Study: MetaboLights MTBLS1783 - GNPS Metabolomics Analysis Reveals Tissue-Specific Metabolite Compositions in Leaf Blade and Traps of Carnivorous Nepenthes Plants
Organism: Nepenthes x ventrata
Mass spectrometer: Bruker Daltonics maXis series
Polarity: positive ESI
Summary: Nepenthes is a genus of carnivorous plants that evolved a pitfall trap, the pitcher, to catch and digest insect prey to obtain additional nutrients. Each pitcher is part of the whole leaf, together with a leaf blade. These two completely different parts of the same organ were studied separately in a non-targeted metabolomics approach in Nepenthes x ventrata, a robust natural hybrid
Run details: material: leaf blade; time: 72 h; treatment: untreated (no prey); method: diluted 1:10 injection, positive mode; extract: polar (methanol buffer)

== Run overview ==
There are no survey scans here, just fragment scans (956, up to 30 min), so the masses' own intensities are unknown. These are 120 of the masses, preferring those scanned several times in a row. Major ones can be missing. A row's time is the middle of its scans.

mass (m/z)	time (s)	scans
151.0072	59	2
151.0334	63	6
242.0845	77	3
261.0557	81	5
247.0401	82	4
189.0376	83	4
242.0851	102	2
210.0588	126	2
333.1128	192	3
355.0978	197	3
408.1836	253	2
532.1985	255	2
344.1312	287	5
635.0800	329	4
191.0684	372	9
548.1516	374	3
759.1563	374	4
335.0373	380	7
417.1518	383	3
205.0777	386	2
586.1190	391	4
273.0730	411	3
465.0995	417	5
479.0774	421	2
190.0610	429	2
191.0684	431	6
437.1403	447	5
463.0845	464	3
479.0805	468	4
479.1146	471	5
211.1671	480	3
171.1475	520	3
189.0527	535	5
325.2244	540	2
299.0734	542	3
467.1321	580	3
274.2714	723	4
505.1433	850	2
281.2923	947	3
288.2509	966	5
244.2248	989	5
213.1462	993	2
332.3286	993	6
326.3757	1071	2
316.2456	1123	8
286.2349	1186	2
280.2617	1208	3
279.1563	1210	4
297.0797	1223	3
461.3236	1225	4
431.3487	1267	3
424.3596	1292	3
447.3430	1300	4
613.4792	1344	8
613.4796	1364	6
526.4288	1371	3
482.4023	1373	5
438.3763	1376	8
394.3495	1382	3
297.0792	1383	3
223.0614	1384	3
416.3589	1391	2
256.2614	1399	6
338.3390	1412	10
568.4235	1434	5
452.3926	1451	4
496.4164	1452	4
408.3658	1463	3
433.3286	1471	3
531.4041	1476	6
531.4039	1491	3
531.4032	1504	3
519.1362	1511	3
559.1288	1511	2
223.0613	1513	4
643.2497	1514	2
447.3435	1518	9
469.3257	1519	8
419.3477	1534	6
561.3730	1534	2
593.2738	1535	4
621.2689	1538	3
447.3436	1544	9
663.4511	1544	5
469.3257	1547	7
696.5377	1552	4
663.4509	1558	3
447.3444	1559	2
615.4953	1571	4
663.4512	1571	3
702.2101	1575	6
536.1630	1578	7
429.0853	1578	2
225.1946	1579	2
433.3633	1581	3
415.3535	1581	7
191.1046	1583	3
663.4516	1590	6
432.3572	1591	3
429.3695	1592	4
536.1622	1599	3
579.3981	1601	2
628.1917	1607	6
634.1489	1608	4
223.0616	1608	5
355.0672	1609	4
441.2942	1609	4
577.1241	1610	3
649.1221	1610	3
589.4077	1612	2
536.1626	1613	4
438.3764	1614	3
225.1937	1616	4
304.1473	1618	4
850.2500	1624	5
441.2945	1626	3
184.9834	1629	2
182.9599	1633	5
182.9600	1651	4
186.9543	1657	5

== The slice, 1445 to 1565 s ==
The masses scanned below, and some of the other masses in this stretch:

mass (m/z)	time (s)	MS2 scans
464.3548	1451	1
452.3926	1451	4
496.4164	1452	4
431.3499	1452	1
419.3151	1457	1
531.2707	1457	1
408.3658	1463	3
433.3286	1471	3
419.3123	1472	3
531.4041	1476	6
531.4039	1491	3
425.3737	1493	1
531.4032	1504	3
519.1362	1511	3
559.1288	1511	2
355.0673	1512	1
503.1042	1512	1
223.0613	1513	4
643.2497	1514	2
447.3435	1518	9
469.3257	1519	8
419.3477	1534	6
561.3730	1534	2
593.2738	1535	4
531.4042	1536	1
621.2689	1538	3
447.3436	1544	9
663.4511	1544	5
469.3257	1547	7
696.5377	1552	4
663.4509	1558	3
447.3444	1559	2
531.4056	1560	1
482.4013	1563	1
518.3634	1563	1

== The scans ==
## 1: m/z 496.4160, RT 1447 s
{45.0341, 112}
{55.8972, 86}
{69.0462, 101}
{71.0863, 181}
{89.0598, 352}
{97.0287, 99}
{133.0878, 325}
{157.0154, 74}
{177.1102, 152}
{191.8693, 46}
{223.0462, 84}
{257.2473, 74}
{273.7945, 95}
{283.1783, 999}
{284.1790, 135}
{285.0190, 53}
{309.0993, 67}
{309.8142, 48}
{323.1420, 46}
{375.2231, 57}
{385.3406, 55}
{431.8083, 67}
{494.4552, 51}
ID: Ion formula probably C26H58NO7+. This scan alone may not settle the call. Much of the strong signal is not assigned to this ion.

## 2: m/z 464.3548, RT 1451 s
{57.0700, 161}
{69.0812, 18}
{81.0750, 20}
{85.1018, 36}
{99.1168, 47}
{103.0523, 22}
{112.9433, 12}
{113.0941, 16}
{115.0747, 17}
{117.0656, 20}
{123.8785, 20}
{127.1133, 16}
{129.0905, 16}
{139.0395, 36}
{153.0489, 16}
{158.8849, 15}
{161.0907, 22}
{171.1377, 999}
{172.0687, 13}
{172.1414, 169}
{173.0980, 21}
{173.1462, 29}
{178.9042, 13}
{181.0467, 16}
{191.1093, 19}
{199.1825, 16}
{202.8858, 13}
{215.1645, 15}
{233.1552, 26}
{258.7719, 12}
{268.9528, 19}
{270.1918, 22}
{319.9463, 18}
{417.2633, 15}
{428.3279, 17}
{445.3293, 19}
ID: Ion formula probably C24H50NO7+. This scan alone may not settle the call. Confidence 0.85.
Candidates for C24H46O7 [M+NH4]+, with the chance of each:
  Tetraethylene glycol di(2-ethylhexanoate), CCCCC(CC)C(=O)OCCOCCOCCOCCOC(=O)C(CC)CCCC 16%
  2-[2-[2-(2-octanoyloxyethoxy)ethoxy]ethoxy]ethyl octanoate, CCCCCCCC(=O)OCCOCCOCCOCCOC(=O)CCCCCCC 3%
  other 81%
Peaks:
  57.0700 C4H9+
  99.1168 C7H15+
  171.1377 C10H19O2+

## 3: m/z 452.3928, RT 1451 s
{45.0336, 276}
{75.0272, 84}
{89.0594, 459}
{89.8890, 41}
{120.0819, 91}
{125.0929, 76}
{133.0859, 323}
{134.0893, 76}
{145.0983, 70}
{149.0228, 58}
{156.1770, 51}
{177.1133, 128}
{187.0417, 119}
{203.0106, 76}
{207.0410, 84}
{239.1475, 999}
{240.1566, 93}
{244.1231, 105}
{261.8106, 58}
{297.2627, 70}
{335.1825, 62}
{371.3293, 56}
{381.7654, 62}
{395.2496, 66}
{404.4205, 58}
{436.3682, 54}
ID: Ion formula probably C24H54NO6+. This scan alone may not settle the call. Confidence 0.73.
Candidates for C24H50O6 [M+NH4]+, with the chance of each:
  CCCCCCCCCCCCCCOCCOCCOCCOCCOCCO 27%
  CCCCCCCOCCOCCOCCOCCOCCOCCCCCCC 6%
  other 67%
Peaks:
  45.0336 C2H5O+
  239.1475 C10H23O6+

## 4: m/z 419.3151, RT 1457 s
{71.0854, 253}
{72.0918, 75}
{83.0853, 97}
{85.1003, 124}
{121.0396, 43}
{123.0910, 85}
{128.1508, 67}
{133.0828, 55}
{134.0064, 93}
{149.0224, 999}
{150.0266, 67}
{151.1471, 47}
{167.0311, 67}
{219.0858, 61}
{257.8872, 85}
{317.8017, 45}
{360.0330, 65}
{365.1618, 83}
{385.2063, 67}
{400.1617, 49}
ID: Likely formula C26H42O4 ([M+H]+, ion C26H43O4+). Confidence 0.83.
Candidates for C26H42O4 [M+H]+, with the chance of each:
  Diisononyl phthalate, CC(C)CCCCCCOC(=O)c1ccccc1C(=O)OCCCCCCC(C)C 9%
  Octyl decyl phthalate, CCCCCCCCCCOC(=O)c1ccccc1C(=O)OCCCCCCCC 6%
  Dinonyl phthalate, CCCCCCCCCOC(=O)c1ccccc1C(=O)OCCCCCCCCC 3%
  other 82%
Peaks:
  71.0854 C5H11+
  83.0853 C6H11+
  85.1003 C6H13+
  149.0224 C8H5O3+
  151.1471 C11H19+

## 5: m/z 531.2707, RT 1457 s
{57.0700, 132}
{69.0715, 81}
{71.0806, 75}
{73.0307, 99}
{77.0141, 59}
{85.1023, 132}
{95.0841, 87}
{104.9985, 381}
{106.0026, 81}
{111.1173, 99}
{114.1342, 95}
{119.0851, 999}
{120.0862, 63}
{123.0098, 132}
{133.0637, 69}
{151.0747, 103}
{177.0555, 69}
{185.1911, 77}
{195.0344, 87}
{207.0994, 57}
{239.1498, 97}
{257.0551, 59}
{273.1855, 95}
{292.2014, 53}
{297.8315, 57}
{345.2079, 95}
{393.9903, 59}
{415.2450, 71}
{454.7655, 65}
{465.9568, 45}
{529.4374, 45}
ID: Fragments with one fitting formula: 119.0851 C9H11+, 111.1173 C8H15+, 57.0700 C4H9+.

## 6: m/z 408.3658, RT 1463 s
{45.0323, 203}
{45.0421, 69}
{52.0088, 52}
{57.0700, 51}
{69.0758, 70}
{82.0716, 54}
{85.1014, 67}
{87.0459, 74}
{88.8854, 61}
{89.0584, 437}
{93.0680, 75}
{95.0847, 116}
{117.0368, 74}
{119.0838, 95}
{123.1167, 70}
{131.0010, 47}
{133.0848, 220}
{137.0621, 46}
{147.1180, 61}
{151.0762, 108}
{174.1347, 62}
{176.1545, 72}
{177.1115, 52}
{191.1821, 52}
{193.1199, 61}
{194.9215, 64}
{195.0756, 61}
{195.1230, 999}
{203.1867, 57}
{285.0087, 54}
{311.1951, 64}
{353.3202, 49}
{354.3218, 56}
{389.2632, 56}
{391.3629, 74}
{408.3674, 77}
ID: Likely formula C22H46O5 ([M+NH4]+, ion C22H50NO5+). This scan alone may not settle the call. Confidence 0.79.
Candidates for C22H46O5 [M+NH4]+, with the chance of each:
  2-[2-[2-(2-tetradecoxyethoxy)ethoxy]ethoxy]ethanol, CCCCCCCCCCCCCCOCCOCCOCCOCCO 24%
  other 76%
Peaks:
  45.0323 C2H5O+
  57.0700 C4H9+
  85.1014 C6H13+
  95.0847 C7H11+
  123.1167 C9H15+
  195.1230 C8H19O5+
  408.3674 C22H50NO5+ precursor

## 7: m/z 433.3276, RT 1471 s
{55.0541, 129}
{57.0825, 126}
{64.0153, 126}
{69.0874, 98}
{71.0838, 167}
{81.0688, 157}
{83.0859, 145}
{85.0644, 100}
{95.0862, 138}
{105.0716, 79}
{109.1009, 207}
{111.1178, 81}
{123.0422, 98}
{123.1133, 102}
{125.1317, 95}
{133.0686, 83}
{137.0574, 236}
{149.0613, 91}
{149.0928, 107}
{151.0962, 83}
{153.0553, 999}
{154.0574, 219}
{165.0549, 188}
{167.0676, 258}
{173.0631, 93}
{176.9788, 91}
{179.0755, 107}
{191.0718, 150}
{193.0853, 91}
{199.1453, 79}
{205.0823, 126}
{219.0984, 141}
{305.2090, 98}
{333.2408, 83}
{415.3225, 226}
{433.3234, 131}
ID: Ion formula probably C27H45O4+. Confidence 0.51.
Peaks:
  55.0541 C4H7+
  81.0688 C6H9+
  83.0859 C6H11+
  85.0644 C5H9O+
  95.0862 C7H11+
  109.1009 C8H13+
  111.1178 C8H15+
  125.1317 C9H17+
  151.0962 C6H15O4+
  153.0553 C8H9O3+
  165.0549 C9H9O3+
  193.0853 C11H13O3+
  305.2090 C19H29O3+
  333.2408 C21H33O3+
  415.3225 C27H43O3+ loss of H2O

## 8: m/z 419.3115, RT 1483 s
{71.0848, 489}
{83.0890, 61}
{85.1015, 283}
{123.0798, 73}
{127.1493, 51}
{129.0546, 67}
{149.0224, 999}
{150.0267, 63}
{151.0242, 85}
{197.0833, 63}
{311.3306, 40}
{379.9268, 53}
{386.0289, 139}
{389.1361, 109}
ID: Candidate ion formulas, none certain: C26H43O4+ 0.27; C24H44NaO4+ 0.09. Fragments with one fitting formula: 85.1015 C6H13+, 71.0848 C5H11+.

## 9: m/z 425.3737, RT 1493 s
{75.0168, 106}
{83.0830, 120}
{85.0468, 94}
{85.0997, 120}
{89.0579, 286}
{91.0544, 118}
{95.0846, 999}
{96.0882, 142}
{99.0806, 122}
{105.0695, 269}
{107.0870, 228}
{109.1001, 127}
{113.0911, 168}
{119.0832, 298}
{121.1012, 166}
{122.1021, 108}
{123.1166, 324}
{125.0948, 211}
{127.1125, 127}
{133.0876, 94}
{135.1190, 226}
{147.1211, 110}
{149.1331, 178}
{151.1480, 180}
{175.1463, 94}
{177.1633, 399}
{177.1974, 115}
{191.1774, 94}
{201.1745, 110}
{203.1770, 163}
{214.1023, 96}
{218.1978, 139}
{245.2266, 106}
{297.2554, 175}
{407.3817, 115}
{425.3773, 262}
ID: The ion is C30H49O+. This scan alone may not settle the call. Confidence 0.95.
Candidates for C30H48O [M+H]+, with the chance of each:
  Lupenone, C=C(C)C1CCC2(C)CCC3(C)C(CCC4C5(C)CCC(=O)C(C)(C)C5CCC43C)C12 15%
  17(21)-Hopen-6-one, CC(C)C1=C2CCC3(C)C(CCC4C5(C)CCCC(C)(C)C5C(=O)CC43C)C2(C)CC1 3%
  other 82%
Peaks:
  91.0544 C7H7+
  95.0846 C7H11+
  99.0806 C6H11O+
  105.0695 C8H9+
  109.1001 C8H13+
  121.1012 C9H13+
  123.1166 C9H15+
  125.0948 C8H13O+
  127.1125 C8H15O+
  149.1331 C11H17+
  151.1480 C11H19+
  177.1633 C13H21+
  245.2266 C18H29+
  297.2554 C22H33+
  425.3773 C30H49O+ precursor

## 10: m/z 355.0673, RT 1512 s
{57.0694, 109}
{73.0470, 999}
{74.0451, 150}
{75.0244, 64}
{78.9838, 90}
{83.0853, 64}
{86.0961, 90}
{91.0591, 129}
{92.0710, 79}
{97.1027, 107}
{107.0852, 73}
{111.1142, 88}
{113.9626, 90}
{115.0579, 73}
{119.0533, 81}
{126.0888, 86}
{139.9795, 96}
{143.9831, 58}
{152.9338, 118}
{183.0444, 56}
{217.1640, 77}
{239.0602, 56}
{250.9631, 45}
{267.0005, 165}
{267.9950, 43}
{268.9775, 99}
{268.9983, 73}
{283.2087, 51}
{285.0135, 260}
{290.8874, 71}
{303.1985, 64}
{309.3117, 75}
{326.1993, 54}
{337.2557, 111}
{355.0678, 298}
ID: Reads as siloxane background ion. This scan alone may not settle the call. Confidence 0.91.

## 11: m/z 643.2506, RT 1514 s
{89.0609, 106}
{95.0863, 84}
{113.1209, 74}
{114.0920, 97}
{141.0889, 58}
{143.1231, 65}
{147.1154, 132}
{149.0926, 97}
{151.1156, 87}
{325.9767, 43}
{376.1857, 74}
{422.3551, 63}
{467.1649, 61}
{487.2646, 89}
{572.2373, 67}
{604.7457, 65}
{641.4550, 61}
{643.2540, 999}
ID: Likely formula C36H36N4O6 ([M+Na]+, ion C36H36N4NaO6+). This ion alone may not settle the call. Confidence 0.74.
Peaks:
  95.0863 C7H11+
  114.0920 C6H12NO+
  141.0889 C6H14NaO2+
  147.1154 C11H15+
  572.2373 C35H35NNaO5+ loss of CHN3O
  643.2540 C36H36N4NaO6+ precursor

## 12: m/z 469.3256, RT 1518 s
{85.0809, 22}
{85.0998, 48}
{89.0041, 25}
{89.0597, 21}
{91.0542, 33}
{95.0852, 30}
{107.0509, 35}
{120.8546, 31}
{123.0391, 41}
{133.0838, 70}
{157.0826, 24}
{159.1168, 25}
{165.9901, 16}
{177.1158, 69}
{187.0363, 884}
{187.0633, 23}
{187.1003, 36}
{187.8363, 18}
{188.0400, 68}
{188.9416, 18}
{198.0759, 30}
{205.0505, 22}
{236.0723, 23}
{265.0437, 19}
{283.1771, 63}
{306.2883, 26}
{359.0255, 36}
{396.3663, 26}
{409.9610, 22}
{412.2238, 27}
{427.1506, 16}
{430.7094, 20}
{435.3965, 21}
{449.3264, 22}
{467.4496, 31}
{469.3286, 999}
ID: Ion formula probably C30H45O4+. This scan alone may not settle the call.

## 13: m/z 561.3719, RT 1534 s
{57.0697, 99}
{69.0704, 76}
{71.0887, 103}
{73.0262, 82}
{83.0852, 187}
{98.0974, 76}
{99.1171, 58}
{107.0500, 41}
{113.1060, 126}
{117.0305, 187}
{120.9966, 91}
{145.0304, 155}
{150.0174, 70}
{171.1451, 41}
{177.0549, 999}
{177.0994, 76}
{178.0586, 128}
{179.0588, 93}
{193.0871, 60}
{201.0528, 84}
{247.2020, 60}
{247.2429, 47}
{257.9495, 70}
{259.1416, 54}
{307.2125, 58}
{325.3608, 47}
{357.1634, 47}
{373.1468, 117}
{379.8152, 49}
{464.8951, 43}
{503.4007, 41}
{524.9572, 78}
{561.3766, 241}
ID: Tentatively COc1cc(C=CC(=O)OCC2COC(=O)CCCCCCCCCCCCCCCCCCCO2)ccc1O (C33H52O7, [M+H]+). This scan alone may not settle the call. Confidence 0.69.
Candidates for C33H52O7 [M+H]+, with the chance of each:
  COc1cc(C=CC(=O)OCC2COC(=O)CCCCCCCCCCCCCCCCCCCO2)ccc1O 69%
  other 31%
Peaks:
  57.0697 C4H9+
  69.0704 C5H9+
  83.0852 C6H11+
  99.1171 C7H15+
  107.0500 C7H7O+
  177.0549 C10H9O3+
  201.0528 C12H9O3+
  247.2429 C18H31+
  307.2125 C15H31O6+
  561.3766 C33H53O7+ precursor

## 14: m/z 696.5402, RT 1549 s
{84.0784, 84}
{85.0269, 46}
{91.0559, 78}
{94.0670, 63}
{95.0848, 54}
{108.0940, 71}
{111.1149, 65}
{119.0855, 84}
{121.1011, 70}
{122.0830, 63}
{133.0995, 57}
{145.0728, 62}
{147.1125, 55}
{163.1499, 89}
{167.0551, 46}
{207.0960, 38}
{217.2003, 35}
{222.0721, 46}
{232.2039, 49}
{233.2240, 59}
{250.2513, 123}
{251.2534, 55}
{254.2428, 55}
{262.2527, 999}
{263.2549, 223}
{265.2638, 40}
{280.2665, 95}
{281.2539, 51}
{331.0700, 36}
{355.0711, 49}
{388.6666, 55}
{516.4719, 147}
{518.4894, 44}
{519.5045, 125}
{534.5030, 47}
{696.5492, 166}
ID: The ion is C40H74NO8+. Confidence 1.00.
Peaks:
  95.0848 C7H11+
  119.0855 C9H11+
  121.1011 C9H13+
  167.0551 C5H11O6+
  232.2039 C16H26N+
  250.2513 C17H32N+
  262.2527 C18H32N+
  518.4894 C34H64NO2+
  534.5030 C38H64N+

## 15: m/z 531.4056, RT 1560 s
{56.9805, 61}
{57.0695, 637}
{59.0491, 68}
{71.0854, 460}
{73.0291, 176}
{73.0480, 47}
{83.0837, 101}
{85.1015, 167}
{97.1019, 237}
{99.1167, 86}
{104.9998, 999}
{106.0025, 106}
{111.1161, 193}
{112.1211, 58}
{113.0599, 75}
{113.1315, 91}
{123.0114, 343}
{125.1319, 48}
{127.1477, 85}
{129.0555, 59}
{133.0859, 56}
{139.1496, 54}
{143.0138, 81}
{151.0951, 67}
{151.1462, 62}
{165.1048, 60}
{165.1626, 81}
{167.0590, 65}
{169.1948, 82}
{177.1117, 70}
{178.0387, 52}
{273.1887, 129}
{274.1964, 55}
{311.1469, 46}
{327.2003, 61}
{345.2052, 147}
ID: Likely formula C30H58O5S ([M+H]+, ion C30H59O5S+). Confidence 0.99.
Candidates for C30H58O5S [M+H]+, with the chance of each:
  CCCCCCCCCCCCOC(=O)CCSCCC(=O)OCCCCCCC(O)CCCCC 8%
  Didodecyl 3,3'-sulphinylbispropionate, CCCCCCCCCCCCOC(=O)CC[S+]([O-])CCC(=O)OCCCCCCCCCCCC 6%
  other 86%
Peaks:
  56.9805 C2HS+
  57.0695 C4H9+
  59.0491 C3H7O+
  71.0854 C5H11+
  73.0291 C3H5O2+
  85.1015 C6H13+
  97.1019 C7H13+
  99.1167 C7H15+
  104.9998 C3H5O2S+
  111.1161 C8H15+
  113.0599 C6H9O2+
  113.1315 C8H17+
  123.0114 C3H7O3S+
  125.1319 C9H17+
  127.1477 C9H19+
  129.0555 C6H9O3+
  151.0951 C6H15O4+
  165.1626 C12H21+
  169.1948 C12H25+
  273.1887 C15H29O2S+

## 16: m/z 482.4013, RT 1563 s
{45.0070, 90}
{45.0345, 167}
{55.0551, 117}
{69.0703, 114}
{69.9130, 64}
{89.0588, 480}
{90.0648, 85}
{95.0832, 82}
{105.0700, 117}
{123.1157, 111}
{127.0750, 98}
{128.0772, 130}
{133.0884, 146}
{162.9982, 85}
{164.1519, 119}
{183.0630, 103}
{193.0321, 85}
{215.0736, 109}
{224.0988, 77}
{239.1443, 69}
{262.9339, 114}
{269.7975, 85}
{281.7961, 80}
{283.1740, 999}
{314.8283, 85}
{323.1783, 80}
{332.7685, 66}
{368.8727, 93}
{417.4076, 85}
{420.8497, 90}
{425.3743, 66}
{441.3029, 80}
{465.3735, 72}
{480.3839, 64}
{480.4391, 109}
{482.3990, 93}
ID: Ion formula probably C25H56NO7+. This spectrum alone may not be enough to confirm it. Confidence 0.69.
Candidates for C25H52O7 [M+NH4]+, with the chance of each:
  CCCCCCCCCCCCCOCCOCCOCCOCCOCCOCCO 16%
  CCCCCCCCCCCC(C)OCCOCCOCCOCCOCCOCCO (in silico) 6%
  other 78%
Peaks:
  45.0345 C2H5O+
  55.0551 C4H7+
  69.0703 C5H9+
  105.0700 C8H9+
  123.1157 C9H15+
  127.0750 C7H11O2+
  283.1740 C12H27O7+
  482.3990 C25H56NO7+ precursor

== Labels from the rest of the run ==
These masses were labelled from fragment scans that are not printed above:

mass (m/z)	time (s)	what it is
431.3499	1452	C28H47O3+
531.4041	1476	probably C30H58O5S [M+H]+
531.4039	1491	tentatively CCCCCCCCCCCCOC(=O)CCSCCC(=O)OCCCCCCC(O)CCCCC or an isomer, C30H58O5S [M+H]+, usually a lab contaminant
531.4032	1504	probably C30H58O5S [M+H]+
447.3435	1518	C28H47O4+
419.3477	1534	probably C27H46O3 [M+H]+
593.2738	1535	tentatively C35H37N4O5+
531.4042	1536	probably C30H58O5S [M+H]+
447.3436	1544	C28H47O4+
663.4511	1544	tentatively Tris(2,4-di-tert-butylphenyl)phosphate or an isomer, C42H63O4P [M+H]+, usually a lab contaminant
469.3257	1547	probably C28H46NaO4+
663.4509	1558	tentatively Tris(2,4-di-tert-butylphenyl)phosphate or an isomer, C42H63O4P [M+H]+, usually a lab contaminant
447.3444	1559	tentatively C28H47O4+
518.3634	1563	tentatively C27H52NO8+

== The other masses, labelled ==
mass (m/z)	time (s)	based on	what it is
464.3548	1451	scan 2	tentatively C24H50NO7+
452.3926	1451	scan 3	tentatively C24H54NO6+
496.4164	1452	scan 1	tentatively C26H58NO7+ (the spectrum may be mixed)
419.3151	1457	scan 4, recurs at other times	probably C26H42O4 [M+H]+ (perhaps background, or a peak's tail)
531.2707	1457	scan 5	unknown
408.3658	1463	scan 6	probably C22H46O5 [M+NH4]+
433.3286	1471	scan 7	tentatively C27H45O4+
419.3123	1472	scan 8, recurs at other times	unknown (perhaps background, or a peak's tail)
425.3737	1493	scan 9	probably C30H49O+
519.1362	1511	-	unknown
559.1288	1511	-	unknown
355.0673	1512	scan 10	probably a siloxane background ion
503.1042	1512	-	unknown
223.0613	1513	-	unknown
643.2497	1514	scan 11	probably C36H36N4O6 [M+Na]+
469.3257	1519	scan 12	tentatively C30H45O4+
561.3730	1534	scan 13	tentatively COc1cc(C=CC(=O)OCC2COC(=O)CCCCCCCCCCCCCCCCCCCO2)ccc1O, C33H52O7 [M+H]+
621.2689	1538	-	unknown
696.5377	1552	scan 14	C40H74NO8+
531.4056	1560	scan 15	probably C30H58O5S [M+H]+
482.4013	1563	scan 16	tentatively C25H56NO7+